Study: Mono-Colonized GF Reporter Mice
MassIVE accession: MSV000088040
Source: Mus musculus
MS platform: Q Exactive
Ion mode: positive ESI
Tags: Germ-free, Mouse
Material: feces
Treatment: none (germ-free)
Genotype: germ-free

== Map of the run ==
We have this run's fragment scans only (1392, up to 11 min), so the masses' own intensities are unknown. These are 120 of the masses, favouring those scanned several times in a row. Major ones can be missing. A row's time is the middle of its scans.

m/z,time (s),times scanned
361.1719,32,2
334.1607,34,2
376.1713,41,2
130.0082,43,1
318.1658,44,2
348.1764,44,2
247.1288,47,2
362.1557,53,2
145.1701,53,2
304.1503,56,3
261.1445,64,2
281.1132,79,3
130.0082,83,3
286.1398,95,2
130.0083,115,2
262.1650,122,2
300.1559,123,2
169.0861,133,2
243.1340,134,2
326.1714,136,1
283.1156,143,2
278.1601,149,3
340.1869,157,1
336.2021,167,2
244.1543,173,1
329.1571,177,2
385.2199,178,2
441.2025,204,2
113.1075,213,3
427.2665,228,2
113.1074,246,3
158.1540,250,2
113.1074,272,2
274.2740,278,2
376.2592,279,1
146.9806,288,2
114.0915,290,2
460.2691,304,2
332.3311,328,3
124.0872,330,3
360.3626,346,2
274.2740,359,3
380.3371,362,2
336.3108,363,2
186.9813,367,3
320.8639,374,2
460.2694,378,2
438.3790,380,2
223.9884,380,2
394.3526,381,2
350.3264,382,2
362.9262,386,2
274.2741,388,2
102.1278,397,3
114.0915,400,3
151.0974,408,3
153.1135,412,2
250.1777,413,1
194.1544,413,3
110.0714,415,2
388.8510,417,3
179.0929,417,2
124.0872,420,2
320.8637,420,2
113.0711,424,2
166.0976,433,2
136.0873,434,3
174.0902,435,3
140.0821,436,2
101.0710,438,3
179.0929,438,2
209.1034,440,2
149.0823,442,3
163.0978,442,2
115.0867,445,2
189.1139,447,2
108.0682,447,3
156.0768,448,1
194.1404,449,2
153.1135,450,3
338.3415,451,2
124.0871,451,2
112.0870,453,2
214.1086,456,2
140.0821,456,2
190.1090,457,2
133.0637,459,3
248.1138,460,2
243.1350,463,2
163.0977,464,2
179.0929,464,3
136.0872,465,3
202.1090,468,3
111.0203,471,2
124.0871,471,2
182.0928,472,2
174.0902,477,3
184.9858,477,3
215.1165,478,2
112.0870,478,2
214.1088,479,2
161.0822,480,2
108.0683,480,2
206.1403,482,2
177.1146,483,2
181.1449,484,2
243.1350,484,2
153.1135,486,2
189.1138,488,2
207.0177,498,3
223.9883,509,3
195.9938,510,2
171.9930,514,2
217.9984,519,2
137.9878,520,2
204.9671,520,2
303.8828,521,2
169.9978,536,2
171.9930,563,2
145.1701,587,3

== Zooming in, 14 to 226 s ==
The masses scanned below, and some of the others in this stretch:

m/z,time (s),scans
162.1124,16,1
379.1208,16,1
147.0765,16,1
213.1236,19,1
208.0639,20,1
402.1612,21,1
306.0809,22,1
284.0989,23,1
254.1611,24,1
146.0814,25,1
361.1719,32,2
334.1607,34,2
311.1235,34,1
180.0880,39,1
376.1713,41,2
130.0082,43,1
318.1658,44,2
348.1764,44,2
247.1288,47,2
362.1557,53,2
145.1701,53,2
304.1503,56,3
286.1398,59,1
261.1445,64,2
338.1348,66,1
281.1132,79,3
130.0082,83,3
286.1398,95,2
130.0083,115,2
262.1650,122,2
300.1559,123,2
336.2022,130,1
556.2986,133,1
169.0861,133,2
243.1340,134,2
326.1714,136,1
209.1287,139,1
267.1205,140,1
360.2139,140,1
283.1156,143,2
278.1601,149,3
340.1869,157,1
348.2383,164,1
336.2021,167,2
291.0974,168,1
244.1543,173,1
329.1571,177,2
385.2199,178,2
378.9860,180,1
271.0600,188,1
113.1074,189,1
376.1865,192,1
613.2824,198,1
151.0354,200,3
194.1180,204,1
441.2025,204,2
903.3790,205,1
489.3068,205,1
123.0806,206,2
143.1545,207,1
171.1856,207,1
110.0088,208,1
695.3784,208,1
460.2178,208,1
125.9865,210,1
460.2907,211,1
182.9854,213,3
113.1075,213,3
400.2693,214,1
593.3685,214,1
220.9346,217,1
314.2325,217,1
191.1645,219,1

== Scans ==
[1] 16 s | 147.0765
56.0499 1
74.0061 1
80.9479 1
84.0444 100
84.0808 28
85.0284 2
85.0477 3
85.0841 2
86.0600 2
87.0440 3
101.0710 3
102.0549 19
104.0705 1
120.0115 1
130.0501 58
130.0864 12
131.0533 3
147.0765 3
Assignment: [M+H]+ of Glutamine (C5H10N2O3); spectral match. OC(=O)C(N)CCC(N)=O.
Peaks: 147.0765 C5H11N2O3+ (precursor) | 130.0501 C5H8NO3+ (loss of NH3) | 102.0549 C4H8NO2+ (loss of CH3NO) | 101.0710 C4H9N2O+ (loss of CH2O2) | 85.0284 C4H5O2+ (loss of CH6N2O) | 84.0444 C4H6NO+ (loss of CH5NO2) | 56.0499 C3H6N+ (loss of C2H5NO3)

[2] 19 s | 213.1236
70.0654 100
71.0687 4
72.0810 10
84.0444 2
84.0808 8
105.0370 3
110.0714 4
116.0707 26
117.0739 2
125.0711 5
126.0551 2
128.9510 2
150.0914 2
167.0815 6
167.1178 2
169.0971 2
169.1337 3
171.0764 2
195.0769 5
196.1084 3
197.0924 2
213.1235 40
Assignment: Composition C10H17N2O3+; not identified further. Confidence 1.00.
Peaks: 213.1235 C10H17N2O3+ (precursor) | 167.0815 C8H11N2O2+ (loss of C2H6O) | 125.0711 C6H9N2O+ (loss of C4H8O2) | 116.0707 C5H10NO2+ (loss of C5H7NO) | 84.0808 C5H10N+ | 72.0810 C4H10N+ | 70.0654 C4H8N+

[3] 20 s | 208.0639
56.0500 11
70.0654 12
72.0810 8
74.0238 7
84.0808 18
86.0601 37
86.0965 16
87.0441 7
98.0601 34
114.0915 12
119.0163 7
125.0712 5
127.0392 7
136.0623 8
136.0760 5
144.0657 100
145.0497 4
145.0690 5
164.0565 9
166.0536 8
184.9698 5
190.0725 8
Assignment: Likely formula C7H13NO4S ([M+H]+, ion C7H14NO4S+). Confidence 0.75. Likely class: Carboxylic acids and derivatives.
Candidates for C7H13NO4S [M+H]+, with the chance of each: N-Acetylmethionine sulfoxide, CC(=O)NC(CCS(C)=O)C(=O)O: 0.16 | something else: 0.84
Peaks: 166.0536 C5H12NO3S+ (loss of C2H2O) | 145.0497 C6H9O4+ (loss of CH5NS) | 144.0657 C6H10NO3+ (loss of CH4OS) | 127.0392 C6H7O3+ | 119.0163 C4H7O2S+ (loss of C3H7NO2) | 114.0915 C6H12NO+ (loss of CH2O3S) | 98.0601 C5H8NO+ | 87.0441 C4H7O2+ | 86.0965 C5H12N+ | 86.0601 C4H8NO+ | 84.0808 C5H10N+ | 74.0238 C2H4NO2+ | 72.0810 C4H10N+ | 70.0654 C4H8N+ | 56.0500 C3H6N+

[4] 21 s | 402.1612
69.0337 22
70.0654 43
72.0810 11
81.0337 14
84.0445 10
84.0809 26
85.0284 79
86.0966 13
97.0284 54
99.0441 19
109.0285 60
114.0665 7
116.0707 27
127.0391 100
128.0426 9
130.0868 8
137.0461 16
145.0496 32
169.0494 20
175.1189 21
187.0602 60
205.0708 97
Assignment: Composition C14H28NO12+; not identified further. Confidence 0.99.
Peaks: 205.0708 C8H13O6+ | 187.0602 C8H11O5+ | 169.0494 C8H9O4+ | 145.0496 C6H9O4+ | 127.0391 C6H7O3+ | 109.0285 C6H5O2+ | 99.0441 C5H7O2+ | 97.0284 C5H5O2+ | 85.0284 C4H5O2+ | 81.0337 C5H5O+ | 69.0337 C4H5O+

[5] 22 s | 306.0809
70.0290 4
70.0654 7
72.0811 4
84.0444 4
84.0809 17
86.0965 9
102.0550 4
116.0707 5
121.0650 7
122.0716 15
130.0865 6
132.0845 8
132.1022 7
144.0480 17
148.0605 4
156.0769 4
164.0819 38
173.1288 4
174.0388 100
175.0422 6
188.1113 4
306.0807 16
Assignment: Tentatively Guanosine, Nc1nc2c(ncn2C2OC(CO)C(O)C2O)c(=O)[nH]1 (C10H13N5O5, [M+Na]+). This ion alone may not settle the call. Confidence 0.62.
Peaks: 306.0807 C10H13N5NaO5+ (precursor) | 174.0388 C5H5N5NaO+ | 164.0819 C8H10N3O+ | 130.0865 C6H12NO2+ | 122.0716 C6H8N3+ | 116.0707 C5H10NO2+ | 84.0809 C5H10N+ | 84.0444 C4H6NO+ | 70.0654 C4H8N+ | 70.0290 C3H4NO+

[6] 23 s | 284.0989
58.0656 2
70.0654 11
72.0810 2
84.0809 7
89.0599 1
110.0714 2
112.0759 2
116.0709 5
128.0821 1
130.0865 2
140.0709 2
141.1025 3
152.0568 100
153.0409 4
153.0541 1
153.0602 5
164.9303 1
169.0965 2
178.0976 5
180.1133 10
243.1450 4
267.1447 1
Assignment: Comes out with scan 5, and the two masses fit one molecule, C10H13N5O5, as [M+Na]+ there and [M+H]+ here. Tentatively Guanosine, Nc1nc2c(ncn2C2OC(CO)C(O)C2O)c(=O)[nH]1 (C10H13N5O5, [M+H]+). Confidence 0.65.
Candidates for C10H13N5O5 [M+H]+, with the chance of each: Guanosine, Nc1nc2c(ncn2C2OC(CO)C(O)C2O)c(=O)[nH]1: 0.65 | something else: 0.35
Peaks: 180.1133 C9H14N3O+ | 178.0976 C9H12N3O+ | 153.0409 C5H5N4O2+ | 152.0568 C5H6N5O+ | 116.0709 C5H10NO2+ | 84.0809 C5H10N+ | 70.0654 C4H8N+

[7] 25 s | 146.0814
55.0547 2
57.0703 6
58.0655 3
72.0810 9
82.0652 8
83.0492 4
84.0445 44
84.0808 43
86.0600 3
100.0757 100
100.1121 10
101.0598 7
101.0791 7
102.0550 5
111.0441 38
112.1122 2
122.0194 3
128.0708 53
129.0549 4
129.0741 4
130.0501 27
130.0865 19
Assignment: Composition C6H12NO3+; not identified further. Confidence 1.00.
Peaks: 130.0501 C5H8NO3+ (loss of CH4) | 128.0708 C6H10NO2+ (loss of H2O) | 111.0441 C6H7O2+ (loss of H2O + NH3) | 102.0550 C4H8NO2+ (loss of C2H4O) | 101.0598 C5H9O2+ (loss of CH3NO) | 100.0757 C5H10NO+ (loss of CH2O2) | 84.0808 C5H10N+ (loss of CH2O3) | 84.0445 C4H6NO+ (loss of C2H6O2) | 82.0652 C5H8N+ (loss of CH2O2 + H2O) | 72.0810 C4H10N+ (loss of C2H2O3) | 57.0703 C4H9+ (loss of C2H3NO3)

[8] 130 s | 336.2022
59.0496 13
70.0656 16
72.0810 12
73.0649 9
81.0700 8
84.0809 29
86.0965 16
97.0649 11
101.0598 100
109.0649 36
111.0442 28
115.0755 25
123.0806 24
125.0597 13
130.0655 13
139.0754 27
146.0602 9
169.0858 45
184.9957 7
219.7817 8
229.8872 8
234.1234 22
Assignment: Composition C15H30NO7+; not identified further. This scan alone may not settle the call. Confidence 0.95.
Peaks: 169.0858 C9H13O3+ | 139.0754 C8H11O2+ | 125.0597 C7H9O2+ | 123.0806 C8H11O+ | 115.0755 C6H11O2+ | 111.0442 C6H7O2+ | 109.0649 C7H9O+ | 101.0598 C5H9O2+ | 97.0649 C6H9O+ | 81.0700 C6H9+ | 73.0649 C4H9O+ | 59.0496 C3H7O+

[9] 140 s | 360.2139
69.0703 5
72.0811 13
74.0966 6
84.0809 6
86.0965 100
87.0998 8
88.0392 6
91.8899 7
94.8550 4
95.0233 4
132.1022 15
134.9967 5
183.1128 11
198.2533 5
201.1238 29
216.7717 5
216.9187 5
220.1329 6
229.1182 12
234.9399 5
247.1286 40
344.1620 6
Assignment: Ion formula probably C16H30N3O6+. Confidence 0.73.
Candidates for C16H29N3O6 [M+H]+, with the chance of each: Leu-Asp-Leu, CC(C)CC(N)C(=O)NC(CC(=O)O)C(=O)NC(CC(C)C)C(=O)O: 0.05 | Leu-Asp-Ile, CCC(C)C(NC(=O)C(CC(=O)O)NC(=O)C(N)CC(C)C)C(=O)O: 0.04 | Ile-Asp-Leu, CCC(C)C(N)C(=O)NC(CC(=O)O)C(=O)NC(CC(C)C)C(=O)O: 0.03 | something else: 0.88
Peaks: 247.1286 C10H19N2O5+ | 229.1182 C10H17N2O4+ | 220.1329 C13H18NO2+ | 201.1238 C9H17N2O3+ | 183.1128 C9H15N2O2+ | 132.1022 C6H14NO2+ | 95.0233 C4H3N2O+ | 88.0392 C3H6NO2+ | 86.0965 C5H12N+ | 84.0809 C5H10N+ | 74.0966 C4H12N+ | 72.0811 C4H10N+ | 69.0703 C5H9+

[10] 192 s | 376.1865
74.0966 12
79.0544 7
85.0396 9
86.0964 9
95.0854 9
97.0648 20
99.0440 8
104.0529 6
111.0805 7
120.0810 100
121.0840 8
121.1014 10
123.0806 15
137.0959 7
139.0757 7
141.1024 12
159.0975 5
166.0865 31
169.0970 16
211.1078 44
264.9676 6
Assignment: Likely formula C19H25N3O5 ([M+H]+, ion C19H26N3O5+). Confidence 0.83.
Candidates for C19H25N3O5 [M+H]+, with the chance of each: CC(C)CC1NC(=O)C(CC(=O)NC(Cc2ccccc2)C(=O)O)NC1=O (in silico): 0.20 | something else: 0.80
Peaks: 211.1078 C10H15N2O3+ | 169.0970 C8H13N2O2+ | 166.0865 C9H12NO2+ | 141.1024 C7H13N2O+ | 139.0757 C8H11O2+ | 137.0959 C9H13O+ | 123.0806 C8H11O+ | 121.1014 C9H13+ | 120.0810 C8H10N+ | 111.0805 C7H11O+ | 99.0440 C5H7O2+ | 97.0648 C6H9O+ | 95.0854 C7H11+ | 86.0964 C5H12N+ | 85.0396 C3H5N2O+ | 79.0544 C6H7+ | 74.0966 C4H12N+

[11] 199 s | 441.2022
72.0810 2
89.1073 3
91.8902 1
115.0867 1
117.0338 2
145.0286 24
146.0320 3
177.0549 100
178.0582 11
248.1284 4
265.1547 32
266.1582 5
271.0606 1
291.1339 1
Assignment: Putatively Diferuloyl putrescine (C24H28N2O6, [M+H]+): COc1cc(C=CC(=O)NCCCCNC(=O)C=Cc2ccc(O)c(OC)c2)ccc1O.
Peaks: 291.1339 C15H19N2O4+ (*C(=O)NCCCCNC(=O)C=Cc1ccc(O)c(OC)c1) | 265.1547 C14H21N2O3+ (*NCCCCNC(=O)C=Cc1ccc(O)c(OC)c1) | 248.1284 C14H18NO3+ (*CCCCNC(=O)C=Cc1ccc(O)c(OC)c1) | 177.0549 C10H9O3+ feruloyl acylium | 145.0286 C9H5O2+ | 117.0338 C8H5O+ | 115.0867 C5H11N2O+

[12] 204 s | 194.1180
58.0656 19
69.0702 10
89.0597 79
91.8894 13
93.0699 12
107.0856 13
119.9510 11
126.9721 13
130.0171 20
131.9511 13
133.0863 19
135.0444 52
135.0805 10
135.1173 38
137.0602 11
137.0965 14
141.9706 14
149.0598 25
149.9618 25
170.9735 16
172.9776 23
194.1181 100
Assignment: Ion formula probably C11H16NO2+. This scan alone may not settle the call. Confidence 0.78.
Candidates, with the chance of each: (3-carboxyphenyl)methyl-trimethylazanium, C[N+](C)(C)Cc1cccc(C(=O)O)c1 as [M]+: 0.24 | (4-carboxyphenyl)methyl-trimethylazanium, C[N+](C)(C)Cc1ccc(C(=O)O)cc1 as [M]+: 0.13 | 1,3-Benzodioxolylbutanamine, CCC(N)Cc1ccc2c(c1)OCO2 as [M+H]+: 0.05 | something else: 0.58
Peaks: 194.1181 C11H16NO2+ (precursor) | 149.0598 C9H9O2+ (loss of C2H7N) | 137.0965 C9H13O+ (loss of C2H3NO) | 137.0602 C8H9O2+ (loss of C3H7N) | 135.1173 C10H15+ (loss of CHNO2) | 135.0805 C9H11O+ (loss of C2H5NO) | 135.0444 C8H7O2+ (loss of C3H9N) | 107.0856 C8H11+ (loss of C3H5NO2) | 93.0699 C7H9+ | 69.0702 C5H9+ | 58.0656 C3H8N+

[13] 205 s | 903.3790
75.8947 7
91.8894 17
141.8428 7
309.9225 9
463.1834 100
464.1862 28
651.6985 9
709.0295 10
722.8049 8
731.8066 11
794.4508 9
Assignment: Elutes with scan 11, and together they fit one molecule, C24H28N2O6, as [M+H]+ there and [2M+Na]+ here. Tentatively Diferuloyl putrescine, COc1cc(C=CC(=O)NCCCCNC(=O)C=Cc2ccc(O)c(OC)c2)ccc1O (C24H28N2O6, [2M+Na]+). This ion alone may not settle the call. Confidence 0.66.

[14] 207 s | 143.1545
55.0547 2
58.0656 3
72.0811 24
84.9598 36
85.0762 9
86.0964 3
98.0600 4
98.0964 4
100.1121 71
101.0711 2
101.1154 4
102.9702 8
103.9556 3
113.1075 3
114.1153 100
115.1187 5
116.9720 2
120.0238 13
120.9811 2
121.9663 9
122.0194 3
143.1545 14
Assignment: Likely formula C8H18N2 ([M+H]+, ion C8H19N2+). Confidence 0.74.
Peaks: 143.1545 C8H19N2+ (precursor) | 100.1121 C6H14N+ (loss of C2H5N) | 85.0762 C4H9N2+ (loss of C4H10) | 72.0811 C4H10N+ (loss of C4H9N)

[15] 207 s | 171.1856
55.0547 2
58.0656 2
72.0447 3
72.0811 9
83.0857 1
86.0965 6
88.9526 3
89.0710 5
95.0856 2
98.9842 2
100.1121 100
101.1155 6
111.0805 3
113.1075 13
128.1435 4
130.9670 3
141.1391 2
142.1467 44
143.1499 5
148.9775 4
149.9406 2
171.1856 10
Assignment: Likely formula C10H22N2 ([M+H]+, ion C10H23N2+). Confidence 0.89.
Candidates for C10H22N2 [M+H]+, with the chance of each: N,N,N',N'-tetraethylethene-1,2-diamine, CCN(C=CN(CC)CC)CC: 0.17 | something else: 0.83
Peaks: 171.1856 C10H23N2+ (precursor) | 128.1435 C8H18N+ (loss of C2H5N) | 113.1075 C6H13N2+ (loss of C4H10) | 100.1121 C6H14N+ (loss of C4H9N) | 86.0965 C5H12N+ (loss of C5H11N) | 72.0811 C4H10N+ (loss of C6H13N)

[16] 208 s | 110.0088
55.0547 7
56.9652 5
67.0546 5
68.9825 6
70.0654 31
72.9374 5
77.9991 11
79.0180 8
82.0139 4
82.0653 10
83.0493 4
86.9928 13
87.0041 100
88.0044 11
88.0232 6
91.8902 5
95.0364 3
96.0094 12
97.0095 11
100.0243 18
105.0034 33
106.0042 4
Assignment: Likely magnesium adduct ion: MgC3H4NO2+. Confidence 0.94.

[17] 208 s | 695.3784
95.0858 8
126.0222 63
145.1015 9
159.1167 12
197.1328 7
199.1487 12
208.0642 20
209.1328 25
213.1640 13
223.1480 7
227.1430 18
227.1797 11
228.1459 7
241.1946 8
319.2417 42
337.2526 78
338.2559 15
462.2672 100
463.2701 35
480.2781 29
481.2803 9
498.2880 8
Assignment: Composition C32H59N2O12S+; not identified further. Confidence 0.93.
Peaks: 498.2880 C26H44NO6S+ | 241.1946 C18H25+ | 227.1797 C17H23+ | 227.1430 C16H19O+ | 213.1640 C16H21+ | 208.0642 C7H14NO4S+ | 199.1487 C15H19+ | 197.1328 C15H17+ | 159.1167 C12H15+ | 145.1015 C11H13+ | 126.0222 C2H8NO3S+ | 95.0858 C7H11+

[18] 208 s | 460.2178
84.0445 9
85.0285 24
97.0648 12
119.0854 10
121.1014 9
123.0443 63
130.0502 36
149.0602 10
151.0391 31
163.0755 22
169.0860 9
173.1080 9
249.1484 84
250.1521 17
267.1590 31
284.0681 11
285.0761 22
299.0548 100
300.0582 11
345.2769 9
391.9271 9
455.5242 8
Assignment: Composition C21H34NO10+; not identified further. Confidence 0.98.
Peaks: 267.1590 C15H23O4+ | 249.1484 C15H21O3+ | 169.0860 C9H13O3+ | 163.0755 C10H11O2+ | 151.0391 C8H7O3+ | 149.0602 C9H9O2+ | 123.0443 C7H7O2+ | 121.1014 C9H13+ | 119.0854 C9H11+ | 97.0648 C6H9O+ | 85.0285 C4H5O2+

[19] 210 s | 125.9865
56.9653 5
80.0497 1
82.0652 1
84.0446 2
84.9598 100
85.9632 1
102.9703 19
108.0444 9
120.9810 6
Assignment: Likely calcium adduct ion: CaC3H4NO2+. Confidence 0.65.

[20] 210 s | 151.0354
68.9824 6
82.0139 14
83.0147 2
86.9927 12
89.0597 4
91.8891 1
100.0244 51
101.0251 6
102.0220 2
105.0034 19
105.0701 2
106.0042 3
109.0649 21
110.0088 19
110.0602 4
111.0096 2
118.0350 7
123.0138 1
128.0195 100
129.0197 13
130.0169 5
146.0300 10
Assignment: Likely magnesium adduct ion: MgC5H7N2O2+. Confidence 0.79.

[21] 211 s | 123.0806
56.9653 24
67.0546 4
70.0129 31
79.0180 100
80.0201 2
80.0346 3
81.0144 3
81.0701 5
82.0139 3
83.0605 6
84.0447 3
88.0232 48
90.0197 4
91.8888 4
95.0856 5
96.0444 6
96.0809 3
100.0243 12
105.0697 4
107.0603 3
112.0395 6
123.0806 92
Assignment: Likely formula C8H10O ([M+H]+, ion C8H11O+).

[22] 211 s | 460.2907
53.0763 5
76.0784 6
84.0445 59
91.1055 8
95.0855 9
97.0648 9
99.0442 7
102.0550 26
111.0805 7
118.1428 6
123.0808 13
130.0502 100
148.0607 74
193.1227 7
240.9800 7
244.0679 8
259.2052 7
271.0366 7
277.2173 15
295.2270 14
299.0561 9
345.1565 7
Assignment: Likely formula C23H41NO8 ([M+H]+, ion C23H42NO8+). Confidence 0.86. Likely class: Carboxylic acids and derivatives.
Candidates for C23H41NO8 [M+H]+, with the chance of each: O=C(O)CCCCCCCC(O)CCCCCCCCC(=O)NC(CCC(=O)O)C(=O)O (in silico): 0.13 | CCCCCCCCC1OOC(CCCCCCCC(=O)NC(CCC(=O)O)C(=O)O)O1 (in silico): 0.03 | something else: 0.84
Peaks: 295.2270 C18H31O3+ | 277.2173 C18H29O2+ | 193.1227 C12H17O2+ | 148.0607 C5H10NO4+ | 130.0502 C5H8NO3+ | 123.0808 C8H11O+ | 111.0805 C7H11O+ | 102.0550 C4H8NO2+ | 99.0442 C5H7O2+ | 97.0648 C6H9O+ | 95.0855 C7H11+ | 84.0445 C4H6NO+

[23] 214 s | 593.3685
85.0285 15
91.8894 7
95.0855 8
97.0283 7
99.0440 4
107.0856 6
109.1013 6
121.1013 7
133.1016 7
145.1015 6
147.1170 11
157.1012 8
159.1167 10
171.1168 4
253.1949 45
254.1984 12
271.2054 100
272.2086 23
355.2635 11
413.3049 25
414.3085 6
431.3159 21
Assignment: Composition C33H53O9+; not identified further. This scan alone may not settle the call. Confidence 0.91.
Peaks: 431.3159 C27H43O4+ | 413.3049 C27H41O3+ | 355.2635 C24H35O2+ | 271.2054 C19H27O+ | 253.1949 C19H25+ | 159.1167 C12H15+ | 157.1012 C12H13+ | 147.1170 C11H15+ | 145.1015 C11H13+ | 133.1016 C10H13+ | 121.1013 C9H13+ | 109.1013 C8H13+ | 107.0856 C8H11+ | 99.0440 C5H7O2+ | 97.0283 C5H5O2+ | 95.0855 C7H11+ | 85.0285 C4H5O2+

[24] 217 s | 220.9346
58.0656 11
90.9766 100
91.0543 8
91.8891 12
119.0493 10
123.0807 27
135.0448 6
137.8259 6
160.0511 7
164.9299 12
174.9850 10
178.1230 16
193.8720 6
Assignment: Reads as inorganic or metal-containing ion. This scan alone may not settle the call. Confidence 0.78.

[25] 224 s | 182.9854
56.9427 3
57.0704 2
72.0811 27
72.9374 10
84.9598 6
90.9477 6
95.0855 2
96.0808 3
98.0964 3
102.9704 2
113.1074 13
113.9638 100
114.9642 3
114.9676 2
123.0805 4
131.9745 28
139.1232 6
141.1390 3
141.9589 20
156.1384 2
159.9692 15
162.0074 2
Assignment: Likely iron adduct ion: FeC5H7N2O2+. Confidence 0.82.

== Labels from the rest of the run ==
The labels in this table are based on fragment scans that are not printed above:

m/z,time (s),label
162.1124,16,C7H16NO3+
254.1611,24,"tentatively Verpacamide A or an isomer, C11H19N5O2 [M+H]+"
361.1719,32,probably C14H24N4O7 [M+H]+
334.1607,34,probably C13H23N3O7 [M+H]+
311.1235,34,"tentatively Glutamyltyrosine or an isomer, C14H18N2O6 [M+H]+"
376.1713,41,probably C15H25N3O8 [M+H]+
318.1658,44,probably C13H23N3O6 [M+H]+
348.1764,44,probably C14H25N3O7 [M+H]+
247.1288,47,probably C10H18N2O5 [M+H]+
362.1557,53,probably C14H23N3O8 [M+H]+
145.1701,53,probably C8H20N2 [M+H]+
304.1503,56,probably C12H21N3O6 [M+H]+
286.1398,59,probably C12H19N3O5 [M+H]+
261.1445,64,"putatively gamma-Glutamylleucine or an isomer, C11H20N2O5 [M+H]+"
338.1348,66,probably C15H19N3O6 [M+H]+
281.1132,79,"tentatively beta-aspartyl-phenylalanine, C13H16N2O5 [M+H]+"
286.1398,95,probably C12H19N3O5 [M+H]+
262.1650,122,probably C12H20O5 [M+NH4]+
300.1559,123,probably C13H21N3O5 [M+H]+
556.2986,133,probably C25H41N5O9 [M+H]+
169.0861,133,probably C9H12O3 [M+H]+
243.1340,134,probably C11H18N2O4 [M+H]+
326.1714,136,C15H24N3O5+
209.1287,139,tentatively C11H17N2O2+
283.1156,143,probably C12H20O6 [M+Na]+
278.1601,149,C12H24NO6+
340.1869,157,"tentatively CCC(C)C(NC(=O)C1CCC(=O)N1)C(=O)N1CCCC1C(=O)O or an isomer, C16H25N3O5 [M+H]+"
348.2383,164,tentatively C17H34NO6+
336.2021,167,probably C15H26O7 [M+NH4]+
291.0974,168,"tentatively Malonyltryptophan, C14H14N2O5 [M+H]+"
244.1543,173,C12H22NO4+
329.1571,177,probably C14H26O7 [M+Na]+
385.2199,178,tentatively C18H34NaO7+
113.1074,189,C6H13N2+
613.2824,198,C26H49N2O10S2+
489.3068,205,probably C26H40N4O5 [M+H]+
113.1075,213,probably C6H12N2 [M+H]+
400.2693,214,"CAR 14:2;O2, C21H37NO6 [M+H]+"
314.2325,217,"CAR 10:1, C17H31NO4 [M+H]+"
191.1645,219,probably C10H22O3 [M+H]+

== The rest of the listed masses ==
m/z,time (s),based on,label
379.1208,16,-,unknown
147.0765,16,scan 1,"putatively Glutamine, C5H10N2O3 [M+H]+"
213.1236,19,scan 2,C10H17N2O3+
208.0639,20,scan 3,probably C7H13NO4S [M+H]+
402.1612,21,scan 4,C14H28NO12+
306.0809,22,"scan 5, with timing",probably [M+Na]+ of the molecule that gives 284.0989 (tentatively Guanosine)
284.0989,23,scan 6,"tentatively Guanosine, C10H13N5O5 [M+H]+"
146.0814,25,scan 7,C6H12NO3+
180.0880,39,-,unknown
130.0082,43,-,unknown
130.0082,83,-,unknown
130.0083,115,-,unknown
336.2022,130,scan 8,probably C15H30NO7+
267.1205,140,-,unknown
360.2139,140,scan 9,tentatively C16H30N3O6+
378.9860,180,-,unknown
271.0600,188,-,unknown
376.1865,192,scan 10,probably C19H25N3O5 [M+H]+
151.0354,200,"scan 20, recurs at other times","probably a magnesium adduct ion (perhaps background, or a peak's tail)"
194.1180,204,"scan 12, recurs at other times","tentatively C11H16NO2+ (perhaps background, or a peak's tail)"
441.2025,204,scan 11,"putatively Diferuloyl putrescine, C24H28N2O6 [M+H]+"
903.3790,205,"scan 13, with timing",probably [2M+Na]+ of the molecule that gives 441.2025 (putatively Diferuloyl putrescine)
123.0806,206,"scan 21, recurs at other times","probably C8H10O [M+H]+ (perhaps background, or a peak's tail)"
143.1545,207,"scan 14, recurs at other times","probably C8H18N2 [M+H]+ (perhaps background, or a peak's tail)"
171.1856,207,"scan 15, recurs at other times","probably C10H22N2 [M+H]+ (perhaps background, or a peak's tail)"
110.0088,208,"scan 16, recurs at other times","probably a magnesium adduct ion (perhaps background, or a peak's tail)"
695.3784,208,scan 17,C32H59N2O12S+
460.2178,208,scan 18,C21H34NO10+
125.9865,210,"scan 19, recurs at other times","probably a calcium adduct ion (perhaps background, or a peak's tail)"
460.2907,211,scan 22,probably C23H41NO8 [M+H]+
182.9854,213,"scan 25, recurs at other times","probably an iron adduct ion (perhaps background, or a peak's tail)"
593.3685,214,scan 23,probably C33H53O9+
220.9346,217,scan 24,probably an inorganic or metal-containing ion

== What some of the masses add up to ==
- At 23 s, 2 masses probably come from one molecule, tentatively Guanosine (C10H13N5O5): 284.0989 [M+H]+ and 306.0809 [M+Na]+.
- At 204 s, 2 masses probably come from one molecule, putatively Diferuloyl putrescine (C24H28N2O6): 441.2025 [M+H]+ and 903.3790 [2M+Na]+.